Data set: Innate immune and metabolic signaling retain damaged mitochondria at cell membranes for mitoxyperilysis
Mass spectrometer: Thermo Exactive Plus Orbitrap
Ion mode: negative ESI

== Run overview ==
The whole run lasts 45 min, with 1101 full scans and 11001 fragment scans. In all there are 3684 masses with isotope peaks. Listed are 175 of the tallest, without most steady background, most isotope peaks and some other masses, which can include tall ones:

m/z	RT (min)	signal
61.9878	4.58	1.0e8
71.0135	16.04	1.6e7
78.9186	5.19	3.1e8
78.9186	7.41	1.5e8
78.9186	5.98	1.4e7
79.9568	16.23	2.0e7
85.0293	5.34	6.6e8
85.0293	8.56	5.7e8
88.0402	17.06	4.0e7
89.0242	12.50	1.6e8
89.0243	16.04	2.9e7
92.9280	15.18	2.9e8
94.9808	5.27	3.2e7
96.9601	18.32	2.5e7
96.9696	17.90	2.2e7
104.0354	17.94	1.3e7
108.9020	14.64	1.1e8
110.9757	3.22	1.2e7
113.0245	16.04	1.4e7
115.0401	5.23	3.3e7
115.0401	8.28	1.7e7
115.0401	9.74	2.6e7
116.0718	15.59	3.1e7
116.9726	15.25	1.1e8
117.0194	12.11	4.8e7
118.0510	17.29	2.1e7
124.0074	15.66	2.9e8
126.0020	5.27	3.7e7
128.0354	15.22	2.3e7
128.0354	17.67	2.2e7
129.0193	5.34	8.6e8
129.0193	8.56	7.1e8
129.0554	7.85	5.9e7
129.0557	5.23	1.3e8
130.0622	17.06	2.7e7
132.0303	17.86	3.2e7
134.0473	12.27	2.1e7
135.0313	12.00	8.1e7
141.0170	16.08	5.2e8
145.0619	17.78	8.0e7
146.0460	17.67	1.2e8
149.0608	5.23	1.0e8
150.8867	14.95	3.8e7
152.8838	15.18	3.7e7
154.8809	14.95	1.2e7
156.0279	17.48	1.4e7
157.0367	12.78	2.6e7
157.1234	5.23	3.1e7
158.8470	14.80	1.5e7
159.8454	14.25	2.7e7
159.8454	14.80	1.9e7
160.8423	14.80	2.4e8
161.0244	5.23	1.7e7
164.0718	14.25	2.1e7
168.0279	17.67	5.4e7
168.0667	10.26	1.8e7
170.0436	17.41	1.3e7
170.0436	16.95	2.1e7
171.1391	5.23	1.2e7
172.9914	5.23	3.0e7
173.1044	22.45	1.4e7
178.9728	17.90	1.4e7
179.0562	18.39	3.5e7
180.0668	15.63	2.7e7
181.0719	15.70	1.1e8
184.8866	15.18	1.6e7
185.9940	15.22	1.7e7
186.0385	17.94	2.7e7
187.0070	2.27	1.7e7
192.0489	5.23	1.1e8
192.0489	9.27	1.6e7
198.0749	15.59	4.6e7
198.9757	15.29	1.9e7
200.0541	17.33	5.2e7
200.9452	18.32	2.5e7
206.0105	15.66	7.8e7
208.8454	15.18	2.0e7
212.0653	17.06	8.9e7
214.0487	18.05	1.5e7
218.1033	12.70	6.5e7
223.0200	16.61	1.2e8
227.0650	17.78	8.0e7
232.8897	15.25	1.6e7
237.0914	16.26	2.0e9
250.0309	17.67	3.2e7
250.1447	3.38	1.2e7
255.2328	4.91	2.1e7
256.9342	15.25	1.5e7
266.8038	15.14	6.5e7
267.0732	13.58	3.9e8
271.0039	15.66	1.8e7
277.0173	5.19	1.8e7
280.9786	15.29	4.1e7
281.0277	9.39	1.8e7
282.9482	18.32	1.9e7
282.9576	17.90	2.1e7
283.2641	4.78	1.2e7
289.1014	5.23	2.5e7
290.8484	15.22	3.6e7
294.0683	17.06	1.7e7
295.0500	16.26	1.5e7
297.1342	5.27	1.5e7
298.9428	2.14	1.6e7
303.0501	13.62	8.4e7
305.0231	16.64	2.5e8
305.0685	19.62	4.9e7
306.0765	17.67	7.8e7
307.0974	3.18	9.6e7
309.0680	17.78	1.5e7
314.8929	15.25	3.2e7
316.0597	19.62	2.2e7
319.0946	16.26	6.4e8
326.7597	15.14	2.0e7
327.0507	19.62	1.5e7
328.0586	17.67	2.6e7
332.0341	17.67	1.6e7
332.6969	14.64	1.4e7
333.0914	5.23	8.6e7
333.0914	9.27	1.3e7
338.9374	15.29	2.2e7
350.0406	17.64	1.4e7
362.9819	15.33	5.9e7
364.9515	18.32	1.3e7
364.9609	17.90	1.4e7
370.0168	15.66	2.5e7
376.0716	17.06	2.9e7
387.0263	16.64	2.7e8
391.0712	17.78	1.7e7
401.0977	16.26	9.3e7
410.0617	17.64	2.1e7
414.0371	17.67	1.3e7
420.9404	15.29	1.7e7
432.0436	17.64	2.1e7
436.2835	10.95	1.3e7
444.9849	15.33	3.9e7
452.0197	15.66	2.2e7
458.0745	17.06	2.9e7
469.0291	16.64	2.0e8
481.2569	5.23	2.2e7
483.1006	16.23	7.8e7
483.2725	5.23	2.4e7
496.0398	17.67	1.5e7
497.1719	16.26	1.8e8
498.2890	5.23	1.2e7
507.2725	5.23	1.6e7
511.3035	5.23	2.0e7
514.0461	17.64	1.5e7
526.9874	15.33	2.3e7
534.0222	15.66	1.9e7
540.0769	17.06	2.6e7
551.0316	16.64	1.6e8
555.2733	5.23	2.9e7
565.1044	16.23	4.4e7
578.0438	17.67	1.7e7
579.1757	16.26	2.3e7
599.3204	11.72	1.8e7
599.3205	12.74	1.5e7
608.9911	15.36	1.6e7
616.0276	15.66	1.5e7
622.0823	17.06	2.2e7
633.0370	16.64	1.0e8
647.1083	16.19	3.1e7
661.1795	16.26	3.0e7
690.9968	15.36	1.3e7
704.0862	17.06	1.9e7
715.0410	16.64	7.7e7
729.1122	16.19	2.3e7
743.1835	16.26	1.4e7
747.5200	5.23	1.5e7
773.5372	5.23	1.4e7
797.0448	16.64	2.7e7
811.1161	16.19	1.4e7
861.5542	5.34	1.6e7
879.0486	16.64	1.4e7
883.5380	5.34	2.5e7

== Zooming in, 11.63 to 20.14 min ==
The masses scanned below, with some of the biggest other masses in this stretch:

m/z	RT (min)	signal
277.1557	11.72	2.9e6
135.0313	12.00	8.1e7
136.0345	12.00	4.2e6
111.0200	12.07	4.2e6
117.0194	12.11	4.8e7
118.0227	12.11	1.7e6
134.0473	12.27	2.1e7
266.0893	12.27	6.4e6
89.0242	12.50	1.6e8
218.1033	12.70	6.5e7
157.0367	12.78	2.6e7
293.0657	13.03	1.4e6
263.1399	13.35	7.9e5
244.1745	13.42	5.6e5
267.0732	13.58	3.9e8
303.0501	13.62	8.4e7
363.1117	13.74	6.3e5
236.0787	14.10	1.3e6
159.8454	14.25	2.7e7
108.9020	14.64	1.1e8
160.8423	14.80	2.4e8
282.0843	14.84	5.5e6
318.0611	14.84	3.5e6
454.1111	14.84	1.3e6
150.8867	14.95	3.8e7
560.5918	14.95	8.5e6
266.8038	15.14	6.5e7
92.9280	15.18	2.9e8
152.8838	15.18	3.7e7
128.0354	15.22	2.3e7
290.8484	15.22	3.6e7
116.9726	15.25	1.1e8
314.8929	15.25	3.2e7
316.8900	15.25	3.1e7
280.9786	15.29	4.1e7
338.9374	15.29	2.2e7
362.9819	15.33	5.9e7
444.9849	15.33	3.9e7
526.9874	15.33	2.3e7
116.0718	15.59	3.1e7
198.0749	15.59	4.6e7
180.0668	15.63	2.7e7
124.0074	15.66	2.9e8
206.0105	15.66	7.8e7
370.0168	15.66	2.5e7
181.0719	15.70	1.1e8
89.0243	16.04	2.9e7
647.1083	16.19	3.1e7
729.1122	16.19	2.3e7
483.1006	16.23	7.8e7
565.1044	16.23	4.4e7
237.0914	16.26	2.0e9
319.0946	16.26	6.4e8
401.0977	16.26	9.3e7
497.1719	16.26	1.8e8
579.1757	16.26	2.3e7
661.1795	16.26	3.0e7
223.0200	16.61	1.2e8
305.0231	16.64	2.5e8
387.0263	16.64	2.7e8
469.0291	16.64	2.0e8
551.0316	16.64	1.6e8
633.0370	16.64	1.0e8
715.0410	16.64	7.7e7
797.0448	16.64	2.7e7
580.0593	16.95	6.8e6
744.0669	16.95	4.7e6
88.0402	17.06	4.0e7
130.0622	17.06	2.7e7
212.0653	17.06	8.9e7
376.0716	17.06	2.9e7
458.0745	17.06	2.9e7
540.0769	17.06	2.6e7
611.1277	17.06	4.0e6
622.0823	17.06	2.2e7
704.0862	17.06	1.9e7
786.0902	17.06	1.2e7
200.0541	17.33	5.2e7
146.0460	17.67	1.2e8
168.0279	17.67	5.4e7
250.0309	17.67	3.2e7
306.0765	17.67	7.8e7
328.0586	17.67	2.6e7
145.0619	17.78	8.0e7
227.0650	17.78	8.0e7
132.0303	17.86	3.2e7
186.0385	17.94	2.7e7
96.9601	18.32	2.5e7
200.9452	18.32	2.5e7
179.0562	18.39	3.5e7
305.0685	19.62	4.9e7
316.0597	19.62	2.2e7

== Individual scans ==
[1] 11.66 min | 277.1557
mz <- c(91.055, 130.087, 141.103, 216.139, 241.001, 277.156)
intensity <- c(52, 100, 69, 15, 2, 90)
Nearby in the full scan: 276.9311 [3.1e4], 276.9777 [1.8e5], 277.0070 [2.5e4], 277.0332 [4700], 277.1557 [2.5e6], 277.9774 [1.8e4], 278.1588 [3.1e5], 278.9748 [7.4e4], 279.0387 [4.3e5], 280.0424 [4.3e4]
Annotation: Assigned product ions: 141.103 C7H13N2O-, 130.087 C6H12NO2-, 91.055 C7H7-. [M-H]- of C15H22N2O3; a weak lead is H-Phe-Leu-OH, CC(C)CC(NC(=O)C(N)Cc1ccccc1)C(=O)O or something close to it. Class: Carboxylic acids and derivatives.
Ranked candidates for C15H22N2O3 [M-H]-: H-Phe-Leu-OH, CC(C)CC(NC(=O)C(N)Cc1ccccc1)C(=O)O: 0.16 | Phenylalanylisoleucine, CCC(C)C(NC(=O)C(N)Cc1ccccc1)C(=O)O: 0.12 | other: 0.72

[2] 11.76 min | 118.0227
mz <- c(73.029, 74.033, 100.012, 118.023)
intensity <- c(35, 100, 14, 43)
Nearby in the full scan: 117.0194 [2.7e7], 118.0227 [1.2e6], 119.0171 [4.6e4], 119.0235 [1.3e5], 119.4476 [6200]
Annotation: Losses from the precursor: H2O to 100.012, CO2 to 74.033. Ion formula C4H5O4-; adduct and structure open. What was isolated is the M+1 isotope of that ion.

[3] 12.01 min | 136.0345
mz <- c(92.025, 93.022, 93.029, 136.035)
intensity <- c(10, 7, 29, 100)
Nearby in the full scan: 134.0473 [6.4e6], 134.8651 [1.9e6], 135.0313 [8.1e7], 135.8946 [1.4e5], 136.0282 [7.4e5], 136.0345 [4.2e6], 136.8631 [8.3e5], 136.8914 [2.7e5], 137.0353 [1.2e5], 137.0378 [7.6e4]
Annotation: Losses from the precursor: HNCO to 93.029. Ion formula C5H3N4O-; adduct and structure open. What was isolated is the M+1 isotope of that ion.

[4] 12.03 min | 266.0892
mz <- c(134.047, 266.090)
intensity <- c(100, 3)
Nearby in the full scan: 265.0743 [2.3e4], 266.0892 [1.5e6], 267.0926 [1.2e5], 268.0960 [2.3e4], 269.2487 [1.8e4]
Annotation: Losses from the precursor: C5H8O4 to 134.047. Likely Adenosine, Nc1ncnc2c1ncn2C1OC(CO)C(O)C1O (C10H13N5O4, [M-H]-).
Ranked candidates for C10H13N5O4 [M-H]-: Adenosine, Nc1ncnc2c1ncn2C1OC(CO)C(O)C1O: 0.78 | other: 0.22

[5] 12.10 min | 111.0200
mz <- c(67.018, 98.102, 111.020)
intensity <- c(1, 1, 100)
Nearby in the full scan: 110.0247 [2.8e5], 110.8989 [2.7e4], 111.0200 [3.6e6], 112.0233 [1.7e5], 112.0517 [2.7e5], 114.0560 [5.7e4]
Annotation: Ion formula C4H3N2O2-; adduct and structure open. This scan alone may not settle the call.

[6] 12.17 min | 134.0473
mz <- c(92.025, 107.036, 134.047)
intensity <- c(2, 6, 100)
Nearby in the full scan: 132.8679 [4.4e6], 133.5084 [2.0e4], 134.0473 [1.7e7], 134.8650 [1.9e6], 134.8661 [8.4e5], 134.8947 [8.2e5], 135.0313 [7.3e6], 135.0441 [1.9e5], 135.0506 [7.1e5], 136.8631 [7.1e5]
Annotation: Losses from the precursor: HCN to 107.036. Ion formula C5H4N5-; adduct and structure open. Possibly formed in the source.

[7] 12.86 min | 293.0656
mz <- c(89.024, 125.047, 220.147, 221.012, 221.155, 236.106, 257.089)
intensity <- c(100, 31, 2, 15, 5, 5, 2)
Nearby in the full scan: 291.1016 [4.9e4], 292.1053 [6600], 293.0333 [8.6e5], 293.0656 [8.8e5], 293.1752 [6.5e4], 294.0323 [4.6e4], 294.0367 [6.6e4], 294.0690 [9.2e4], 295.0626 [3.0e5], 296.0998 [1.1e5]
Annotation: Ion formula probably C9H14ClN4O5-. This spectrum alone may not be enough to confirm it. The spectrum may be mixed.
Ranked candidates for C9H14N4O5 [M+Cl]-: Acadesine, NC(=O)c1ncn(C2OC(CO)C(O)C2O)c1N: 0.51 | other: 0.49

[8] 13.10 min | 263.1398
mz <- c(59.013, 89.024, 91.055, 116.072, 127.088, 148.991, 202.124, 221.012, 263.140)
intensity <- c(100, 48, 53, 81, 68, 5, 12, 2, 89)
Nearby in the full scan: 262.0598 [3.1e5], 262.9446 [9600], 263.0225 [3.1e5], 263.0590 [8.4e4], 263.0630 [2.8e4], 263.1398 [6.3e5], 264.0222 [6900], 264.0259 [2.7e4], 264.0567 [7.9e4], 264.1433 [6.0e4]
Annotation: Likely Phenylalanylvaline, CC(C)C(NC(=O)C(N)Cc1ccccc1)C(=O)O or a close isomer (C14H20N2O3, [M-H]-). Class: Carboxylic acids and derivatives.

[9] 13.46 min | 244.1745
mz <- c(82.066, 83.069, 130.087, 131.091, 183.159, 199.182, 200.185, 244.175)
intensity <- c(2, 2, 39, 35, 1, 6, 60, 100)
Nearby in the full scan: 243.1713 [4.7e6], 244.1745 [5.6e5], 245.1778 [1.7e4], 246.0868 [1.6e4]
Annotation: Losses from the precursor: CO2 to 200.185. Ion formula C12H23N2O3-; adduct and structure open. What was isolated is the M+1 isotope of that ion.

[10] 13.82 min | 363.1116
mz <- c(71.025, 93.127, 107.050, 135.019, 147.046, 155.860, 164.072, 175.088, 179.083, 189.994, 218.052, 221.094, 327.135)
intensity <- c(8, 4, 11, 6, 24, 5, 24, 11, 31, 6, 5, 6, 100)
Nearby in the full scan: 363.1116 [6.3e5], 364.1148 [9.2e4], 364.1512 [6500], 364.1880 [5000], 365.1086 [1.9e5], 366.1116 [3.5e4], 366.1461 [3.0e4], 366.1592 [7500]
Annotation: Losses from the precursor: HCl to 327.135. Fragments: 327.135 C18H19N2O4-, 179.083 C9H11N2O2-, 164.072 C9H10NO2-. Likely Tyr-Phe, NC(Cc1ccc(O)cc1)C(=O)NC(Cc1ccccc1)C(=O)O or a close isomer (C18H20N2O4, [M+Cl]-). Class: Carboxylic acids and derivatives.

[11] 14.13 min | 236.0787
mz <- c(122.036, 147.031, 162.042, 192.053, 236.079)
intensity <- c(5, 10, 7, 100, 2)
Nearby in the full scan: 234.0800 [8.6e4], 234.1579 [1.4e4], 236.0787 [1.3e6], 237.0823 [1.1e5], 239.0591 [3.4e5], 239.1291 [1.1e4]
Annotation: [M-H]- of C9H11N5O3; a weak lead is Biopterin, CC(O)C(O)c1cnc2[nH]c(=N)nc(O)c2n1 or something close to it. Class: Pteridines and derivatives.
Ranked candidates for C9H11N5O3 [M-H]-: Biopterin, CC(O)C(O)c1cnc2[nH]c(=N)nc(O)c2n1: 0.40 | 7-[(1R,2S)-1,2-dihydroxypropyl]-2-imino-4aH-pteridin-4-one, CC(O)C(O)C1=NC2=NC(=N)NC(=O)C2N=C1: 0.33 | 4-amino-6-(1,2-dihydroxypropyl)-3H-pteridin-2-one, CC(O)C(O)c1cnc2nc(=O)[nH]c(N)c2n1: 0.04 | other: 0.23

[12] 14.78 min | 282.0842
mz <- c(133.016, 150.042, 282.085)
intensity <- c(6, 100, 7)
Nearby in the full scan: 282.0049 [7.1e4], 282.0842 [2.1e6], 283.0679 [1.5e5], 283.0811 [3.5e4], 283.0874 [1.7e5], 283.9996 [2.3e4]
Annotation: Losses from the precursor: C5H8O4 to 150.042. Likely Guanosine, Nc1nc2c(ncn2C2OC(CO)C(O)C2O)c(=O)[nH]1 or a close isomer (C10H13N5O5, [M-H]-).
Ranked candidates for C10H13N5O5 [M-H]-: Guanosine, Nc1nc2c(ncn2C2OC(CO)C(O)C2O)c(=O)[nH]1: 0.32 | Nc1nc2c(ncn2C2(O)COC(CO)C2O)c(=O)[nH]1: 0.05 | other: 0.63

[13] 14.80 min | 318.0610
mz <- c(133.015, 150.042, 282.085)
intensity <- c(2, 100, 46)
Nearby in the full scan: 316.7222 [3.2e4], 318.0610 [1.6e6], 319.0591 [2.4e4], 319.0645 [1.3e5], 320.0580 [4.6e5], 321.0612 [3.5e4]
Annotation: Appears at about the same time as scan 12, and together they fit one molecule, C10H13N5O5, as [M-H]- there and [M+Cl]- here. Losses from the precursor: HCl to 282.085. Likely Guanosine, Nc1nc2c(ncn2C2OC(CO)C(O)C2O)c(=O)[nH]1 (C10H13N5O5, [M+Cl]-). Class: Purine nucleosides.
Ranked candidates for C10H13N5O5 [M+Cl]-: Guanosine, Nc1nc2c(ncn2C2OC(CO)C(O)C2O)c(=O)[nH]1: 0.87 | other: 0.13

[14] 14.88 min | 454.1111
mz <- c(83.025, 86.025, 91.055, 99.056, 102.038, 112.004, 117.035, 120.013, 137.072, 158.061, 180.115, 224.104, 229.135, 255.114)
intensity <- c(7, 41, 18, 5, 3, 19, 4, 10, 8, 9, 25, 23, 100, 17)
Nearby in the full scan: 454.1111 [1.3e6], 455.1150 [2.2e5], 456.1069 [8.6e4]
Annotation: Assigned ions: 229.135 C14H17N2O-, 180.115 C9H14N3O-, 86.025 C3H4NO2-. Ion formula probably C19H24N3O6S2-.

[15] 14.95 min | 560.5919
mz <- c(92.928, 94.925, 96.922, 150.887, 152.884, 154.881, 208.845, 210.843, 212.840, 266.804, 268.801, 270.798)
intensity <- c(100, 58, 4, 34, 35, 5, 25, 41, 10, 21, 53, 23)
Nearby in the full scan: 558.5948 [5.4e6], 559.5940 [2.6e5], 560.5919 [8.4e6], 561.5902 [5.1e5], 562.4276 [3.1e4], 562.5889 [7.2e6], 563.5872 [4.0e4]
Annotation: Likely inorganic or metal-containing ion.

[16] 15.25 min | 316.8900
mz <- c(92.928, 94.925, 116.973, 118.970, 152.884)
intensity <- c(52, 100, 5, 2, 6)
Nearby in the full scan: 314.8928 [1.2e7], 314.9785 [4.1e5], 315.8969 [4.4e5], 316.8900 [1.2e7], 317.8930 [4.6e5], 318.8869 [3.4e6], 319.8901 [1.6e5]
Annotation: Likely inorganic or metal-containing ion.

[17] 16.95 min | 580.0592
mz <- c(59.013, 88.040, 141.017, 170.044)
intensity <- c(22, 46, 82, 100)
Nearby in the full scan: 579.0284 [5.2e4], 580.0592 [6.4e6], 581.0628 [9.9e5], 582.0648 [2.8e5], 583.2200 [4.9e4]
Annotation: Low-mass fragments fit 88.040 C3H6NO2-, 59.013 C2H3O2-. No confident formula. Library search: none.

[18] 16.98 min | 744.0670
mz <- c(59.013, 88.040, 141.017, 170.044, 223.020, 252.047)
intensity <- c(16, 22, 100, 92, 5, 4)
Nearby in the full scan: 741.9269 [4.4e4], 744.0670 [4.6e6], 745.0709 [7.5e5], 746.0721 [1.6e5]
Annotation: Low-mass fragments fit 88.040 C3H6NO2-, 59.013 C2H3O2-. No confident formula. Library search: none.

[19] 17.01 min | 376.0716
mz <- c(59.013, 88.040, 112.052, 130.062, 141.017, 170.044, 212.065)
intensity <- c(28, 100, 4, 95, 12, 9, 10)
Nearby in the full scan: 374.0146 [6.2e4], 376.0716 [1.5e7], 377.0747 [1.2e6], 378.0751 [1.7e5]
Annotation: Low-mass fragments fit 88.040 C3H6NO2-, 59.013 C2H3O2-. No confident formula. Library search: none.

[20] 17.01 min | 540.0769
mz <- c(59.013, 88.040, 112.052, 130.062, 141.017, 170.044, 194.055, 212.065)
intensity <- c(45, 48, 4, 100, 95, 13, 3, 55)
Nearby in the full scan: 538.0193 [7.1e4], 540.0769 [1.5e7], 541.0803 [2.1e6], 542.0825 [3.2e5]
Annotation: Low-mass fragments fit 88.040 C3H6NO2-, 59.013 C2H3O2-. No confident formula. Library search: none.

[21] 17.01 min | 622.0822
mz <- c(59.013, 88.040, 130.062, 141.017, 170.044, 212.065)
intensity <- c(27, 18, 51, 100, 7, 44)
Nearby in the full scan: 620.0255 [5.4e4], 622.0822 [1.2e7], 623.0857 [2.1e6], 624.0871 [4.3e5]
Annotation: Low-mass fragments fit 88.040 C3H6NO2-, 59.013 C2H3O2-. No confident formula. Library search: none.

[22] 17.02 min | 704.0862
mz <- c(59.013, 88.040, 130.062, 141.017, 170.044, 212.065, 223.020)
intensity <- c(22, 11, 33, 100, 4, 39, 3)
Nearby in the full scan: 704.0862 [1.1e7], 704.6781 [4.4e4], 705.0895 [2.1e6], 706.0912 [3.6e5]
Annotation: Low-mass fragments fit 88.040 C3H6NO2-, 59.013 C2H3O2-. No confident formula. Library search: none.

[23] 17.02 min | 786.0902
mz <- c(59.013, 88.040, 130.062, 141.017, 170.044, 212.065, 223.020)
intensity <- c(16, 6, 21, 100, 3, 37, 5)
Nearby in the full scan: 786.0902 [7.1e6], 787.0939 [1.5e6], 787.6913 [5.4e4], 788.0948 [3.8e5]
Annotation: Low-mass fragments fit 88.040 C3H6NO2-, 59.013 C2H3O2-. No confident formula. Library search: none.

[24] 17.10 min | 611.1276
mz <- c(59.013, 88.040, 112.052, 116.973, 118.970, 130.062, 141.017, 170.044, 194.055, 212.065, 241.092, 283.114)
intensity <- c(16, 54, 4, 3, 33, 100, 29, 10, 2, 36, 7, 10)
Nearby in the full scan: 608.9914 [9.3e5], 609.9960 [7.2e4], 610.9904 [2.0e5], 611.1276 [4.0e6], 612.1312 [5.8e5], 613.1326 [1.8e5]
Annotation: Low-mass fragments fit 88.040 C3H6NO2-, 59.013 C2H3O2-. No confident formula. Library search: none.

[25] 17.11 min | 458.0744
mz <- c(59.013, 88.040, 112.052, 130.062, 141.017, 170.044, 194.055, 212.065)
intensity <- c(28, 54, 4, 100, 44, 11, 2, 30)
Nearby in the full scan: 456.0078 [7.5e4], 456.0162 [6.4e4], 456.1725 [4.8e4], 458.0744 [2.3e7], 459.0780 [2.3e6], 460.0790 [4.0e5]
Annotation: Low-mass fragments fit 88.040 C3H6NO2-, 59.013 C2H3O2-. No confident formula. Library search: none.

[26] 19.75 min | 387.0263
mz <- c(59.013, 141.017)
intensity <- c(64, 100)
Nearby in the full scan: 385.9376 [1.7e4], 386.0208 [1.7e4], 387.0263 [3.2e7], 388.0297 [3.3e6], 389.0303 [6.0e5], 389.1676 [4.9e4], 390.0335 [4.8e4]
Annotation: Reads as salt cluster ion (C10H15O10Na4-).

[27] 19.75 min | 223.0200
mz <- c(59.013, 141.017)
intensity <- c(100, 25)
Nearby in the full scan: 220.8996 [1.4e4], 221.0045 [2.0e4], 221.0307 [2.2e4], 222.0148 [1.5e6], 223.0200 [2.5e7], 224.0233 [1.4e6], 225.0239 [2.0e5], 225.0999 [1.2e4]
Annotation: Reads as salt cluster ion (C6H9O6Na2-).

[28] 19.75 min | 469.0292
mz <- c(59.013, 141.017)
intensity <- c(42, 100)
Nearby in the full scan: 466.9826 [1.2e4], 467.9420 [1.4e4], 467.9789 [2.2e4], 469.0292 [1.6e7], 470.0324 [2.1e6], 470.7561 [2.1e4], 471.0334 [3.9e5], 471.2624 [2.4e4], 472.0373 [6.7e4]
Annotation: Reads as salt cluster ion (C12H18O12Na5-).

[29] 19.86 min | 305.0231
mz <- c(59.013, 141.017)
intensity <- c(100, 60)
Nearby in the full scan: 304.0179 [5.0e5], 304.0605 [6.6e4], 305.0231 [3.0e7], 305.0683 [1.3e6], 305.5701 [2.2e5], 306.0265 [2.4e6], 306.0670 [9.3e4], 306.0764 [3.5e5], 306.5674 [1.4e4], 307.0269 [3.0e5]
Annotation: Reads as salt cluster ion (C8H12O8Na3-).

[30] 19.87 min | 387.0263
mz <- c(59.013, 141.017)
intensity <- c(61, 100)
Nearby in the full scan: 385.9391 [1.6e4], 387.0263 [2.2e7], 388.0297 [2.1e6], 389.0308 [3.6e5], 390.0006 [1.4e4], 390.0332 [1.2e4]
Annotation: Reads as salt cluster ion (C10H15O10Na4-).

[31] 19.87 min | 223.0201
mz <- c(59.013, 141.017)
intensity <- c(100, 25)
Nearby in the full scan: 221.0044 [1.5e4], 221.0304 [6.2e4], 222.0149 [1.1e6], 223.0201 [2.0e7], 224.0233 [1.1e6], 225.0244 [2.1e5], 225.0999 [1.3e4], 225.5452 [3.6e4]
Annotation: Reads as salt cluster ion (C6H9O6Na2-).

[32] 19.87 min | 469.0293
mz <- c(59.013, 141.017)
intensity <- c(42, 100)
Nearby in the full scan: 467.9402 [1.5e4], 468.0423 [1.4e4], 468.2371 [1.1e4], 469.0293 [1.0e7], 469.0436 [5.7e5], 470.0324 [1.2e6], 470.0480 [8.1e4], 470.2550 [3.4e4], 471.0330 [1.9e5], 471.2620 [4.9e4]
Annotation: Reads as salt cluster ion (C12H18O12Na5-).

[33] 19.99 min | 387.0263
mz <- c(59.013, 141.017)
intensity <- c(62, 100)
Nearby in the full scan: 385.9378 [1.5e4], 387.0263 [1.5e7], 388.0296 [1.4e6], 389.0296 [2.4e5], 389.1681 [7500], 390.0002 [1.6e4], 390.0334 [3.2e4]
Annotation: Reads as salt cluster ion (C10H15O10Na4-).

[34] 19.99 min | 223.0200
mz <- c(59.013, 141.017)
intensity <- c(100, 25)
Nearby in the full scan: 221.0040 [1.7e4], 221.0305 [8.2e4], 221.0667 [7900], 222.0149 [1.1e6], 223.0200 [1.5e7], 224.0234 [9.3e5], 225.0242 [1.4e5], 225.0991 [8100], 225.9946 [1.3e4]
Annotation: Reads as salt cluster ion (C6H9O6Na2-).

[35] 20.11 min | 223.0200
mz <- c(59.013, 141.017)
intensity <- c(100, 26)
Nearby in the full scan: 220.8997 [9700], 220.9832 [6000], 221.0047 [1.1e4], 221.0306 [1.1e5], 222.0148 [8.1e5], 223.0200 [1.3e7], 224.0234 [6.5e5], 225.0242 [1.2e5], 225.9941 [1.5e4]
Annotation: Reads as salt cluster ion (C6H9O6Na2-).

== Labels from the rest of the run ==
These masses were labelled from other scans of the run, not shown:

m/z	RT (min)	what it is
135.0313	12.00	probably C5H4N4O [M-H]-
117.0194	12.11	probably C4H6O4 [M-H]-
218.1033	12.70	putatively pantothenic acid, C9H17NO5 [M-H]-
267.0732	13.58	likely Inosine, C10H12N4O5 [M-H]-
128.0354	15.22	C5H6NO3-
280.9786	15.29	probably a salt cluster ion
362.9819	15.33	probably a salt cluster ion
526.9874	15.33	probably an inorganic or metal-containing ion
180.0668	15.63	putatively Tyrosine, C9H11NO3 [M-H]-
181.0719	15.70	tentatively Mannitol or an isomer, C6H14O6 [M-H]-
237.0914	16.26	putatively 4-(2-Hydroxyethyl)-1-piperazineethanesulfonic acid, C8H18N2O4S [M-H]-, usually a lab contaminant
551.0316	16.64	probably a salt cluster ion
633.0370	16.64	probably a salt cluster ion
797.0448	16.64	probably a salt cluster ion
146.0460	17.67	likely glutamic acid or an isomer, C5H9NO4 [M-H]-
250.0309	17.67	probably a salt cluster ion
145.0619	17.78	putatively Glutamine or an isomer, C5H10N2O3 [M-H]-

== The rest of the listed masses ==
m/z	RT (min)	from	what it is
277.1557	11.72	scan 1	tentatively H-Phe-Leu-OH or an isomer, C15H22N2O3 [M-H]-
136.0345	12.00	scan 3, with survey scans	probably an isotope peak of 135.0313
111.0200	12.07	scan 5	probably C4H3N2O2-
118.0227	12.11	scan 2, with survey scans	probably an isotope peak of 117.0194
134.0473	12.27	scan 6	C5H4N5-
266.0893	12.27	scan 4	likely Adenosine, C10H13N5O4 [M-H]-
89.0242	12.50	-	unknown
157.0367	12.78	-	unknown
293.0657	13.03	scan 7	tentatively C9H14ClN4O5- (the spectrum may be mixed)
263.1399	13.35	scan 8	likely Phenylalanylvaline or an isomer, C14H20N2O3 [M-H]-
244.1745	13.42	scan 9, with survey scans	probably an isotope peak of 243.1713
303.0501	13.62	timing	probably [M+Cl]- of the molecule that gives 267.0732 (likely Inosine)
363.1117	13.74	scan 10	likely Tyr-Phe or an isomer, C18H20N2O4 [M+Cl]-
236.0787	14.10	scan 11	tentatively Biopterin or an isomer, C9H11N5O3 [M-H]-
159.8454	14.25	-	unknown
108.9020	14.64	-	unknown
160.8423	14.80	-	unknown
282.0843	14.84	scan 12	likely Guanosine or an isomer, C10H13N5O5 [M-H]-
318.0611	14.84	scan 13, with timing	probably [M+Cl]- of the molecule that gives 282.0843 (likely Guanosine or an isomer)
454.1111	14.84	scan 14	tentatively C19H24N3O6S2-
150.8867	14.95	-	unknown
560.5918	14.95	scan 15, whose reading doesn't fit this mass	unknown
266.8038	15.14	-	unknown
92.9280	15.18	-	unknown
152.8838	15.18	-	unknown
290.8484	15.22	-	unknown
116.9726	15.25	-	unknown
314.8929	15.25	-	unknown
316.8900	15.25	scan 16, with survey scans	probably an isotope peak of 314.8929
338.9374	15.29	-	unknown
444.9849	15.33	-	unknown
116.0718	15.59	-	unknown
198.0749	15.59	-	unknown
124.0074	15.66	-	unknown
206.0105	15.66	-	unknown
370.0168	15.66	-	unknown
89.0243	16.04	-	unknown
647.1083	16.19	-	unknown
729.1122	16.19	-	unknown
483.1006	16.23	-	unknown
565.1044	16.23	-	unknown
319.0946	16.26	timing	probably [M-H+CH3COONa]- of the molecule that gives 237.0914 (C8H18N2O4S), usually a lab contaminant
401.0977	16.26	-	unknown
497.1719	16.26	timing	probably [2M+Na-2H]- of the molecule that gives 237.0914 (C8H18N2O4S), usually a lab contaminant
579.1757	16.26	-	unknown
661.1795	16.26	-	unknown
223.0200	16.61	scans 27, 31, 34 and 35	probably a salt cluster ion
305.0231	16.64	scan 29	probably a salt cluster ion
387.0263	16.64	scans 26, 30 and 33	probably a salt cluster ion
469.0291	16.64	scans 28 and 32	probably a salt cluster ion
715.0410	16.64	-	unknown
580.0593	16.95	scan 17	unknown
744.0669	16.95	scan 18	unknown
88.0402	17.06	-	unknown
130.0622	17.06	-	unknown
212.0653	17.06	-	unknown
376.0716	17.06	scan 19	unknown
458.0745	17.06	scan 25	unknown
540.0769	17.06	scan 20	unknown
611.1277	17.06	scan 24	unknown
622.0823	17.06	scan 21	unknown
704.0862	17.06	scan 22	unknown
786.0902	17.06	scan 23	unknown
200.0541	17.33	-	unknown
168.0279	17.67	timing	probably [M+Na-2H]- of the molecule that gives 146.0460 (likely glutamic acid or an isomer)
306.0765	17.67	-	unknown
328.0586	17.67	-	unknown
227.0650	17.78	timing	probably [M-H+CH3COONa]- of the molecule that gives 145.0619 (putatively Glutamine or an isomer)
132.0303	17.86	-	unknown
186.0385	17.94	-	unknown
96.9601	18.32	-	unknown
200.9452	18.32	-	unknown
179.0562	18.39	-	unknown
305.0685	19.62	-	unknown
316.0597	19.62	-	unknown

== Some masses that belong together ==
- At 13.58 min, 2 masses probably come from one molecule, likely Inosine (C10H12N4O5): 267.0732 [M-H]- and 303.0501 [M+Cl]-.
- At 14.84 min, 2 masses probably come from one molecule, likely Guanosine or an isomer (C10H13N5O5): 282.0843 [M-H]- and 318.0611 [M+Cl]-.
- At 16.26 min, 3 masses probably come from one molecule, putatively 4-(2-Hydroxyethyl)-1-piperazineethanesulfonic acid (C8H18N2O4S), usually a lab contaminant: 237.0914 [M-H]-, 319.0946 [M-H+CH3COONa]- and 497.1719 [2M+Na-2H]-.
- At 17.67 min, 2 masses probably come from one molecule, likely glutamic acid or an isomer (C5H9NO4): 146.0460 [M-H]- and 168.0279 [M+Na-2H]-.
- At 17.78 min, 2 masses probably come from one molecule, putatively Glutamine or an isomer (C5H10N2O3): 145.0619 [M-H]- and 227.0650 [M-H+CH3COONa]-.